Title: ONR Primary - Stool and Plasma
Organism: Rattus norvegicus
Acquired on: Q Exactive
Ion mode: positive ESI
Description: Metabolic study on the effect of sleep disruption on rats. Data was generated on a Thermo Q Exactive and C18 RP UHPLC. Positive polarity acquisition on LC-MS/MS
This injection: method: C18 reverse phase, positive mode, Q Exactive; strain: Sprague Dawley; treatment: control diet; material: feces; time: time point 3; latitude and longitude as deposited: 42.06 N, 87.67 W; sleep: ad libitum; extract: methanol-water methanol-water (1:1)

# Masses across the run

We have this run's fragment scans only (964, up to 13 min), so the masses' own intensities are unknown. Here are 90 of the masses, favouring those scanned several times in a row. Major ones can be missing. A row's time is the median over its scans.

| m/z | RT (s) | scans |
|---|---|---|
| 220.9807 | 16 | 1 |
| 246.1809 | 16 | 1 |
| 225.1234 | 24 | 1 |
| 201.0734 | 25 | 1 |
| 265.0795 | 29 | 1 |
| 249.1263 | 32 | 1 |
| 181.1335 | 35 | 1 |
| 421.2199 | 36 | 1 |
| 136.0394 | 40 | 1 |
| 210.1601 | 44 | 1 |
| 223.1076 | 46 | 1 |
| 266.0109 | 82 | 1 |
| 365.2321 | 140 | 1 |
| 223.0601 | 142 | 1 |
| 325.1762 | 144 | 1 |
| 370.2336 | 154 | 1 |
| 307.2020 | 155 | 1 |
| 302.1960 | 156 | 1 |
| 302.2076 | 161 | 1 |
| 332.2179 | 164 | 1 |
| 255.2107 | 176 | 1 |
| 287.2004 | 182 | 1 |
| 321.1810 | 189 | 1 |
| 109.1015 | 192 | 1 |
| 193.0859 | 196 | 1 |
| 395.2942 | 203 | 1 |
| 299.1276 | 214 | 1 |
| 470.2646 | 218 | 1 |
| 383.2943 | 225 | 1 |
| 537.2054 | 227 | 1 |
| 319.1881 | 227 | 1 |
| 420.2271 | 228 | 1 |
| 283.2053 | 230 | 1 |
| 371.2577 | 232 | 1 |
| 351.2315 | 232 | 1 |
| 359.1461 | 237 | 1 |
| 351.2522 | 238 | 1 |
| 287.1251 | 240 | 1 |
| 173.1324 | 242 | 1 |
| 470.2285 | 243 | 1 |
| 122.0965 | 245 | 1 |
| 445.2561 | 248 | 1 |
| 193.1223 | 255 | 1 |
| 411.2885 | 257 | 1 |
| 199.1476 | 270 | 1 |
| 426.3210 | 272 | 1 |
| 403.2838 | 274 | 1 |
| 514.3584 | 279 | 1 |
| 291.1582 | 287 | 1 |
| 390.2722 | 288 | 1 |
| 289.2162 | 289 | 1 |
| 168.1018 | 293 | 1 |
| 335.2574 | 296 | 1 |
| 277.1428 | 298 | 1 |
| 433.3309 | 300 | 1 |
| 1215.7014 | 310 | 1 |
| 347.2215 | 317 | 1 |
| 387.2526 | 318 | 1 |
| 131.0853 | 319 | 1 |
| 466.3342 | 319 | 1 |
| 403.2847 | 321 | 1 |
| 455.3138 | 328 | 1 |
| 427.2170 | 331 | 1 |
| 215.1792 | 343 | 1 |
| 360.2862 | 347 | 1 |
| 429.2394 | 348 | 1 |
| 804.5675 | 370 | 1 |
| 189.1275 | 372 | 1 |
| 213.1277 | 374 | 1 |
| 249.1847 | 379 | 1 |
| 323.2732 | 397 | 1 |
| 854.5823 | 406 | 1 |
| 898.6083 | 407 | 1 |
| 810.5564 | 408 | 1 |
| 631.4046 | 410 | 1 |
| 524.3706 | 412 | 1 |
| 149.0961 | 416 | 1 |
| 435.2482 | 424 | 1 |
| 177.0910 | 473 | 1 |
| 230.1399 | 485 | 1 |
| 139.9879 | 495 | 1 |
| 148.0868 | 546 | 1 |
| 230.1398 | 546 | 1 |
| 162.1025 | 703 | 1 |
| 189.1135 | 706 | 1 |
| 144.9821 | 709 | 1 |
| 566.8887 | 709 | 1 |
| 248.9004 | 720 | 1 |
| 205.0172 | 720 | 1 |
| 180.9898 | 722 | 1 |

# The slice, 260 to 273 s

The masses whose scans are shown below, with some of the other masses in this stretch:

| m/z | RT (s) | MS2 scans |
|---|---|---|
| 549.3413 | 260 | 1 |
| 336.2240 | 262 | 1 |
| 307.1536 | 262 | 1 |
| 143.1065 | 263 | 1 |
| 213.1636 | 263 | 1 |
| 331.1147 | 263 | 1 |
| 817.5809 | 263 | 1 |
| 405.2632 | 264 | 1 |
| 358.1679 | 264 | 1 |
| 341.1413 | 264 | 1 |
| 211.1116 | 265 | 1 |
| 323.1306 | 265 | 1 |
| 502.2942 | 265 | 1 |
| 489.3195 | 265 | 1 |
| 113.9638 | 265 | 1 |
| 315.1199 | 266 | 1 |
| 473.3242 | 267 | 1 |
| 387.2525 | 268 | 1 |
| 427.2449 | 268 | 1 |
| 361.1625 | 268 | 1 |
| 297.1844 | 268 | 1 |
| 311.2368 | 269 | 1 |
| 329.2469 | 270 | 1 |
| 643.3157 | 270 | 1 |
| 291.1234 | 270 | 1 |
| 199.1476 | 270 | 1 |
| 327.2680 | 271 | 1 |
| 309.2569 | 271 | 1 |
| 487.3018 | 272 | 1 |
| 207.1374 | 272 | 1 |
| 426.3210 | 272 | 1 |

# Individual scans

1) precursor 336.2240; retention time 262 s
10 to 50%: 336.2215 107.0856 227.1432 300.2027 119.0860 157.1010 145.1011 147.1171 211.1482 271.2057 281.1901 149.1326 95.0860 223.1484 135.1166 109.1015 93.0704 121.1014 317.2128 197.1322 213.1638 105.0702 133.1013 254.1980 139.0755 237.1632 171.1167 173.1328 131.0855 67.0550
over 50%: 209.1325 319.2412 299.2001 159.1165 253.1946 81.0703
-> Tentative composition C20H31O4+. The selected precursor is its M+1 isotope peak. Estimated probability 0.78.

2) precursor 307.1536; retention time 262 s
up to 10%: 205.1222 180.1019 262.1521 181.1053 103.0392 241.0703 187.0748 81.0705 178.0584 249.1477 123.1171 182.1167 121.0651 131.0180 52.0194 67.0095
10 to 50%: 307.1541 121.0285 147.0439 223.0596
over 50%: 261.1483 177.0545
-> Composition C17H23O5+; not identified further. Estimated probability 0.99.
Peaks: 103.0392 C4H7O3+; 121.0285 C7H5O2+; 147.0439 C9H7O2+; 177.0545 C10H9O3+; 187.0748 C12H11O2+; 205.1222 C13H17O2+; 223.0596 C11H11O5+; 261.1483 C16H21O3+; 307.1541 C17H23O5+ (precursor)

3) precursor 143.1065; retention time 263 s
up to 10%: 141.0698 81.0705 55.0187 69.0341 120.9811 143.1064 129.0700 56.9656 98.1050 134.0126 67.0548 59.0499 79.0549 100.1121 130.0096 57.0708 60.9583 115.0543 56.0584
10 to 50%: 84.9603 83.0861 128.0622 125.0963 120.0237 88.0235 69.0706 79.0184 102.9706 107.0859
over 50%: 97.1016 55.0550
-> C8H15O2+; most likely C8H14O2 as [M+H]+. No structure assigned. Estimated probability 0.91.
Peaks: 55.0187 C3H3O+; 55.0550 C4H7+; 67.0548 C5H7+; 69.0341 C4H5O+; 69.0706 C5H9+; 81.0705 C6H9+; 83.0861 C6H11+; 97.1016 C7H13+; 107.0859 C8H11+; 125.0963 C8H13O+; 143.1064 C8H15O2+ (precursor)
Possible structures for C8H14O2 [M+H]+ (probability): 11% CCCC1CCCC(=O)O1; 8% gamma-Octanolactone, CCCCC1CCC(=O)O1; 3% 4,7-dimethyloxepan-2-one, CC1CCC(C)OC(=O)C1; 78% something else

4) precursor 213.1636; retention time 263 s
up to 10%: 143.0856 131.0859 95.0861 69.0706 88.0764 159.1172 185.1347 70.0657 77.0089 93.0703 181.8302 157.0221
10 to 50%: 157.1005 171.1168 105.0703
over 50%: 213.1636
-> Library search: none. No formula scored well. Losses from the precursor: C3H6 to 171.1168, C4H8 to 157.1005. Low-mass fragments fit 171.1168 C13H15+, 159.1172 C12H15+, 143.0856 C11H11+, 131.0859 C10H11+, 105.0703 C8H9+, 95.0861 C7H11+, 93.0703 C7H9+, 69.0706 C5H9+.

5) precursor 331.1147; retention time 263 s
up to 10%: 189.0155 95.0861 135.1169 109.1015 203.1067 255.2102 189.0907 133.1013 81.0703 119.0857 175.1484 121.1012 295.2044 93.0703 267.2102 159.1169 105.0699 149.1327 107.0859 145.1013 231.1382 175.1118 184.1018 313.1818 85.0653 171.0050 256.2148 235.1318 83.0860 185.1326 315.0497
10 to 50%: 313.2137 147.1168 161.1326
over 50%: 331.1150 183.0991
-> Tentative composition C16H20NaO6+. Estimated probability 0.60.
Peaks: 81.0703 C6H9+; 83.0860 C6H11+; 85.0653 C5H9O+; 93.0703 C7H9+; 95.0861 C7H11+; 105.0699 C8H9+; 107.0859 C8H11+; 109.1015 C8H13+; 119.0857 C9H11+; 121.1012 C9H13+; 133.1013 C10H13+; 135.1169 C10H15+; 145.1013 C11H13+; 147.1168 C11H15+; 149.1327 C11H17+; 159.1169 C12H15+; 161.1326 C12H17+; 175.1118 C12H15O+; 175.1484 C13H19+; 183.0991 C8H16NaO3+; 185.1326 C14H17+; 189.0155 C8H6NaO4+; 189.0907 C12H13O2+; 203.1067 C13H15O2+; 331.1150 C16H20NaO6+ (precursor)

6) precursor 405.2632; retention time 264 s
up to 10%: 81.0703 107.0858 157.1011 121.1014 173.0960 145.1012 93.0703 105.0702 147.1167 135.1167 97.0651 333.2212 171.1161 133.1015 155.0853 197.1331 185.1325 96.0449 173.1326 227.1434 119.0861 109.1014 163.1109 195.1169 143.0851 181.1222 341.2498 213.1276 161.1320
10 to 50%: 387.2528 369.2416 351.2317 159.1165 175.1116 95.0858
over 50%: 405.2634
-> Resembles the [M+H]+ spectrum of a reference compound (CC(CCC(=O)O)C1CCC2C3C(=O)CC4CC(=O)CCC4(C)C3CCC12C, m/z 389.2686); the precursor differs by +O. That gives C24H36O5 ([M+H]+). Probably an extra oxygen (hydroxylated or oxidized form); the site is not known. The formula is firmer than the structure.
Peaks: 81.0703 C6H9+; 93.0703 C7H9+; 95.0858 C7H11+; 97.0651 C6H9O+; 105.0702 C8H9+; 107.0858 C8H11+; 109.1014 C8H13+; 119.0861 C9H11+; 121.1014 C9H13+; 133.1015 C10H13+; 135.1167 C10H15+; 143.0851 C11H11+; 145.1012 C11H13+; 147.1167 C11H15+; 157.1011 C12H13+; 159.1165 C12H15+; 173.0960 C12H13O+; 173.1326 C13H17+; 175.1116 C12H15O+; 181.1222 C11H17O2+; 185.1325 C14H17+; 197.1331 C15H17+; 213.1276 C15H17O+; 227.1434 C16H19O+; 333.2212 C24H29O+; 351.2317 C24H31O2+; 387.2528 C24H35O4+; 405.2634 C24H37O5+ (precursor)

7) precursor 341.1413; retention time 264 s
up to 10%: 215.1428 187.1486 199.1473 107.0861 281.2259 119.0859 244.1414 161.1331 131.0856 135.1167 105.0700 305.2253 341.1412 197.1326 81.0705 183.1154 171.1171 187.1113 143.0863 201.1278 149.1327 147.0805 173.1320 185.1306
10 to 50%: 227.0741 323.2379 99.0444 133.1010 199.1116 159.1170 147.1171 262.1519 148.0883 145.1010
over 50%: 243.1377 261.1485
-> Composition C17H25O5S+; not identified further. Another ion of the same compound would help confirm this. Estimated probability 0.95.
Peaks: 81.0705 C6H9+; 99.0444 C5H7O2+; 105.0700 C8H9+; 107.0861 C8H11+; 119.0859 C9H11+; 131.0856 C10H11+; 133.1010 C10H13+; 135.1167 C10H15+; 143.0863 C11H11+; 145.1010 C11H13+; 147.0805 C10H11O+; 147.1171 C11H15+; 148.0883 C10H12O+•; 149.1327 C11H17+; 159.1170 C12H15+; 161.1331 C12H17+; 171.1171 C13H15+; 173.1320 C13H17+; 187.1113 C13H15O+; 187.1486 C14H19+; 197.1326 C15H17+; 199.1116 C14H15O+; 201.1278 C14H17O+; 215.1428 C15H19O+; 227.0741 C11H15O3S+; 243.1377 C16H19O2+; 261.1485 C16H21O3+; 341.1412 C17H25O5S+ (precursor)

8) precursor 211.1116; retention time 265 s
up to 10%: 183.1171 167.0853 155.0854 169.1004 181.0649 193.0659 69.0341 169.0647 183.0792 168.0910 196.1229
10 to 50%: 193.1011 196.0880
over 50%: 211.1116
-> C15H15O+; most likely C15H14O as [M+H]+. No structure assigned. Estimated probability 0.85.
Peaks: 69.0341 C4H5O+; 155.0854 C12H11+; 167.0853 C13H11+; 169.0647 C12H9O+; 181.0649 C13H9O+; 183.1171 C14H15+; 193.1011 C15H13+; 196.0880 C14H12O+•; 211.1116 C15H15O+ (precursor)

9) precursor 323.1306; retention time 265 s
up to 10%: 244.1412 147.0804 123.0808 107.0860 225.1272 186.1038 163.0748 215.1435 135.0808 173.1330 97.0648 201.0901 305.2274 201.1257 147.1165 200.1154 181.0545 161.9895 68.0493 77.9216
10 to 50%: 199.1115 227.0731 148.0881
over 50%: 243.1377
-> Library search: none. No formula scored well. Low-mass fragments fit 123.0808 C8H11O+, 107.0860 C8H11+.

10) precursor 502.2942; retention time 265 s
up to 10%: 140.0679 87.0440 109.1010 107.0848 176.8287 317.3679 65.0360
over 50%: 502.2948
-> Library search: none. No formula scored well. Low-mass fragments fit 109.1010 C8H13+, 87.0440 C4H7O2+.

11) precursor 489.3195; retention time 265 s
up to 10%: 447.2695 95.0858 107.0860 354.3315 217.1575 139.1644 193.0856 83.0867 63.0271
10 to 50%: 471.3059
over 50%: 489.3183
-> Composition C27H46NaO6+; not identified further. A better scan would help confirm this.

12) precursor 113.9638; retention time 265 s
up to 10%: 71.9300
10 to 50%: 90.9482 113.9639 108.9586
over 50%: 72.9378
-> Likely iron adduct ion: FeC2H4NO+. Estimated probability 0.97.

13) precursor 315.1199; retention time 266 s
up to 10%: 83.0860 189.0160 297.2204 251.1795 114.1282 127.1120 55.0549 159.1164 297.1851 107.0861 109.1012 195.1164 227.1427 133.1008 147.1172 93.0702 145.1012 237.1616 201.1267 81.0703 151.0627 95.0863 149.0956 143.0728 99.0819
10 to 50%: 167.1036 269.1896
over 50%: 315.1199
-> Tentative composition C16H20NaO5+. Estimated probability 0.53.
Peaks: 55.0549 C4H7+; 81.0703 C6H9+; 83.0860 C6H11+; 93.0702 C7H9+; 95.0863 C7H11+; 107.0861 C8H11+; 109.1012 C8H13+; 127.1120 C8H15O+; 133.1008 C10H13+; 145.1012 C11H13+; 147.1172 C11H15+; 149.0956 C10H13O+; 159.1164 C12H15+; 167.1036 C8H16NaO2+; 189.0160 C8H6NaO4+; 195.1164 C15H15+; 315.1199 C16H20NaO5+ (precursor)
Possible structures for C16H20O5 [M+Na]+ (probability): 10% Methoxyamericanolide A, COC12CC(C)C34OC3CC3(C)OC34CC1=C(C)C(=O)O2; 90% something else

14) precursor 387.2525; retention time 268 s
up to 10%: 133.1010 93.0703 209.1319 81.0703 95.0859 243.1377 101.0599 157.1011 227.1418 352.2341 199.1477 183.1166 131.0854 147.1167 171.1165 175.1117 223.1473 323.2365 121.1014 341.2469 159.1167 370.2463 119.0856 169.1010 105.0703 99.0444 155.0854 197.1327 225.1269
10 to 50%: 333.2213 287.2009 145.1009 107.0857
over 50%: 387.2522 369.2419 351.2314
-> Comes out with scan 6, and the two masses fit one molecule, C24H36O5, as [M+H]+ there and [M+H-H2O]+ here. So this ion is probably C24H35O4+.
Peaks: 93.0703 C7H9+; 95.0859 C7H11+; 105.0703 C8H9+; 107.0857 C8H11+; 119.0856 C9H11+; 131.0854 C10H11+; 133.1010 C10H13+; 145.1009 C11H13+; 147.1167 C11H15+; 155.0854 C12H11+; 157.1011 C12H13+; 159.1167 C12H15+; 169.1010 C13H13+; 171.1165 C13H15+; 175.1117 C12H15O+; 183.1166 C14H15+; 197.1327 C15H17+; 199.1477 C15H19+; 209.1319 C16H17+; 225.1269 C16H17O+; 243.1377 C16H19O2+; 323.2365 C23H31O+; 333.2213 C24H29O+; 351.2314 C24H31O2+; 369.2419 C24H33O3+; 387.2522 C24H35O4+ (precursor)

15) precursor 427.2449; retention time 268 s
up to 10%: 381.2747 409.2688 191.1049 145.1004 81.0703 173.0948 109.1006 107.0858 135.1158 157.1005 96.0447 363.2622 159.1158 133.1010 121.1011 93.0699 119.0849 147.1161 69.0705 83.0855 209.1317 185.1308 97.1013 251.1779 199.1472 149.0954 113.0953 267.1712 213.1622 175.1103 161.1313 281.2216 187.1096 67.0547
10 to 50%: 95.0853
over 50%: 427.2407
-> Comes out with scan 6, and together they fit one molecule, C24H36O5, as [M+H]+ there and [M+Na]+ here. From this scan alone: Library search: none. No formula scored well. Low-mass fragments fit 133.1010 C10H13+, 121.1011 C9H13+, 107.0858 C8H11+, 97.1013 C7H13+, 96.0447 C5H6NO+, 95.0853 C7H11+, 93.0699 C7H9+, 83.0855 C6H11+, 81.0703 C6H9+, 69.0705 C5H9+, 67.0547 C5H7+.

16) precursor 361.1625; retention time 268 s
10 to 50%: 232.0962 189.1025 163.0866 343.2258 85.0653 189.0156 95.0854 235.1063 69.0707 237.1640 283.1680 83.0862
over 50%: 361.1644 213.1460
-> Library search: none. No formula scored well. Low-mass fragments fit 95.0854 C7H11+, 85.0653 C5H9O+, 83.0862 C6H11+.

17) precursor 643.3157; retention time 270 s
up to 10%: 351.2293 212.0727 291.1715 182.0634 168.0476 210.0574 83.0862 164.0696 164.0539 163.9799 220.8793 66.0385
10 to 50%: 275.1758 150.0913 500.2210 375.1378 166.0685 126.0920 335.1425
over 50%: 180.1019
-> C33H47N4O7S+; most likely C33H46N4O7S as [M+H]+. No structure assigned. Estimated probability 0.86.
Peaks: 83.0862 C6H11+; 126.0920 C7H12NO+; 150.0913 C9H12NO+; 164.0539 C9H10NS+; 166.0685 C9H12NS+; 168.0476 C8H10NOS+; 180.1019 C10H14NO2+; 182.0634 C9H12NOS+; 275.1758 C16H23N2O2+; 291.1715 C16H23N2O3+; 351.2293 C19H31N2O4+; 375.1378 C19H23N2O4S+; 500.2210 C26H34N3O5S+

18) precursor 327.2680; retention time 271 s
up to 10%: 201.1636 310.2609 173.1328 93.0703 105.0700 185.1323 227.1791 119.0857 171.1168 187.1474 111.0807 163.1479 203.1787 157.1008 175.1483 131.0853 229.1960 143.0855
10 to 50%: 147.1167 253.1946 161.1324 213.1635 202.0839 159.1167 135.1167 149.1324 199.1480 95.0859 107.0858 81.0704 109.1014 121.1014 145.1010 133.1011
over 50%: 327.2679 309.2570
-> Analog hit: Lithocholic acid | CC(CCC(=O)O)C1CCC2C3CCC4CC(O)CCC4(C)C3CCC12C | [M+H-2H2O]+ | delta -14.0157 | -CH2. That gives C23H35O+. Treat the relationship as a lead only.
Peaks: 81.0704 C6H9+; 93.0703 C7H9+; 95.0859 C7H11+; 105.0700 C8H9+; 107.0858 C8H11+; 109.1014 C8H13+; 119.0857 C9H11+; 121.1014 C9H13+; 131.0853 C10H11+; 133.1011 C10H13+; 135.1167 C10H15+; 143.0855 C11H11+; 145.1010 C11H13+; 147.1167 C11H15+; 149.1324 C11H17+; 157.1008 C12H13+; 159.1167 C12H15+; 161.1324 C12H17+; 163.1479 C12H19+; 171.1168 C13H15+; 173.1328 C13H17+; 175.1483 C13H19+; 185.1323 C14H17+; 187.1474 C14H19+; 199.1480 C15H19+; 201.1636 C15H21+; 213.1635 C16H21+; 227.1791 C17H23+; 229.1960 C17H25+; 253.1946 C19H25+; 309.2570 C23H33+; 327.2679 C23H35O+ (precursor)

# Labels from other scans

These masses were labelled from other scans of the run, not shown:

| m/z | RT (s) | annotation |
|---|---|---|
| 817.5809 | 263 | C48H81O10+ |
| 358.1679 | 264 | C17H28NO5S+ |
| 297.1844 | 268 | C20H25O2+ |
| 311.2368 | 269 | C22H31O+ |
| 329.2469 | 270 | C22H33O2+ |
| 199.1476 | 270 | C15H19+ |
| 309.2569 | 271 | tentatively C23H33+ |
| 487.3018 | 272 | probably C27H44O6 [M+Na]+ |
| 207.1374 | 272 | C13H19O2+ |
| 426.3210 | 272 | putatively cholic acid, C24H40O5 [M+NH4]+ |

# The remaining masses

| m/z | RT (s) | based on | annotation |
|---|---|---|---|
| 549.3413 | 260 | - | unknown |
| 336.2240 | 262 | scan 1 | perhaps an isotope peak of C20H31O4+ |
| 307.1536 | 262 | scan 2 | C17H23O5+ |
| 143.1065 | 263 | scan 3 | probably C8H14O2 [M+H]+ |
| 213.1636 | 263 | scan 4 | unknown |
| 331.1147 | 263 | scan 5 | tentatively C16H20NaO6+ |
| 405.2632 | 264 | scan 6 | probably C24H36O5 [M+H]+ |
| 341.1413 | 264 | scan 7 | probably C17H25O5S+ |
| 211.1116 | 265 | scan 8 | probably C15H14O [M+H]+ |
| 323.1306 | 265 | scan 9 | unknown |
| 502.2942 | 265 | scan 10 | unknown |
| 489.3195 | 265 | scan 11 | probably C27H46NaO6+ |
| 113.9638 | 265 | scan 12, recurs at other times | probably an iron adduct ion (perhaps background, or a peak's tail) |
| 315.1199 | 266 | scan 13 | tentatively C16H20NaO5+ |
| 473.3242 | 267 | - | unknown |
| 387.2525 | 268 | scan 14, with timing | probably [M+H-H2O]+ of the molecule that gives 405.2632 (C24H36O5) |
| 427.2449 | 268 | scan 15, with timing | probably [M+Na]+ of the molecule that gives 405.2632 (C24H36O5) |
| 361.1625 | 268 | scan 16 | unknown |
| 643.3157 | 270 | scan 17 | probably C33H46N4O7S [M+H]+ |
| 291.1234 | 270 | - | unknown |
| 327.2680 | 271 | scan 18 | C23H35O+ |

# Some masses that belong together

- At 264 s, 3 masses probably come from one molecule, C24H36O5: 405.2632 [M+H]+, 427.2449 [M+Na]+ and 387.2525 [M+H-H2O]+.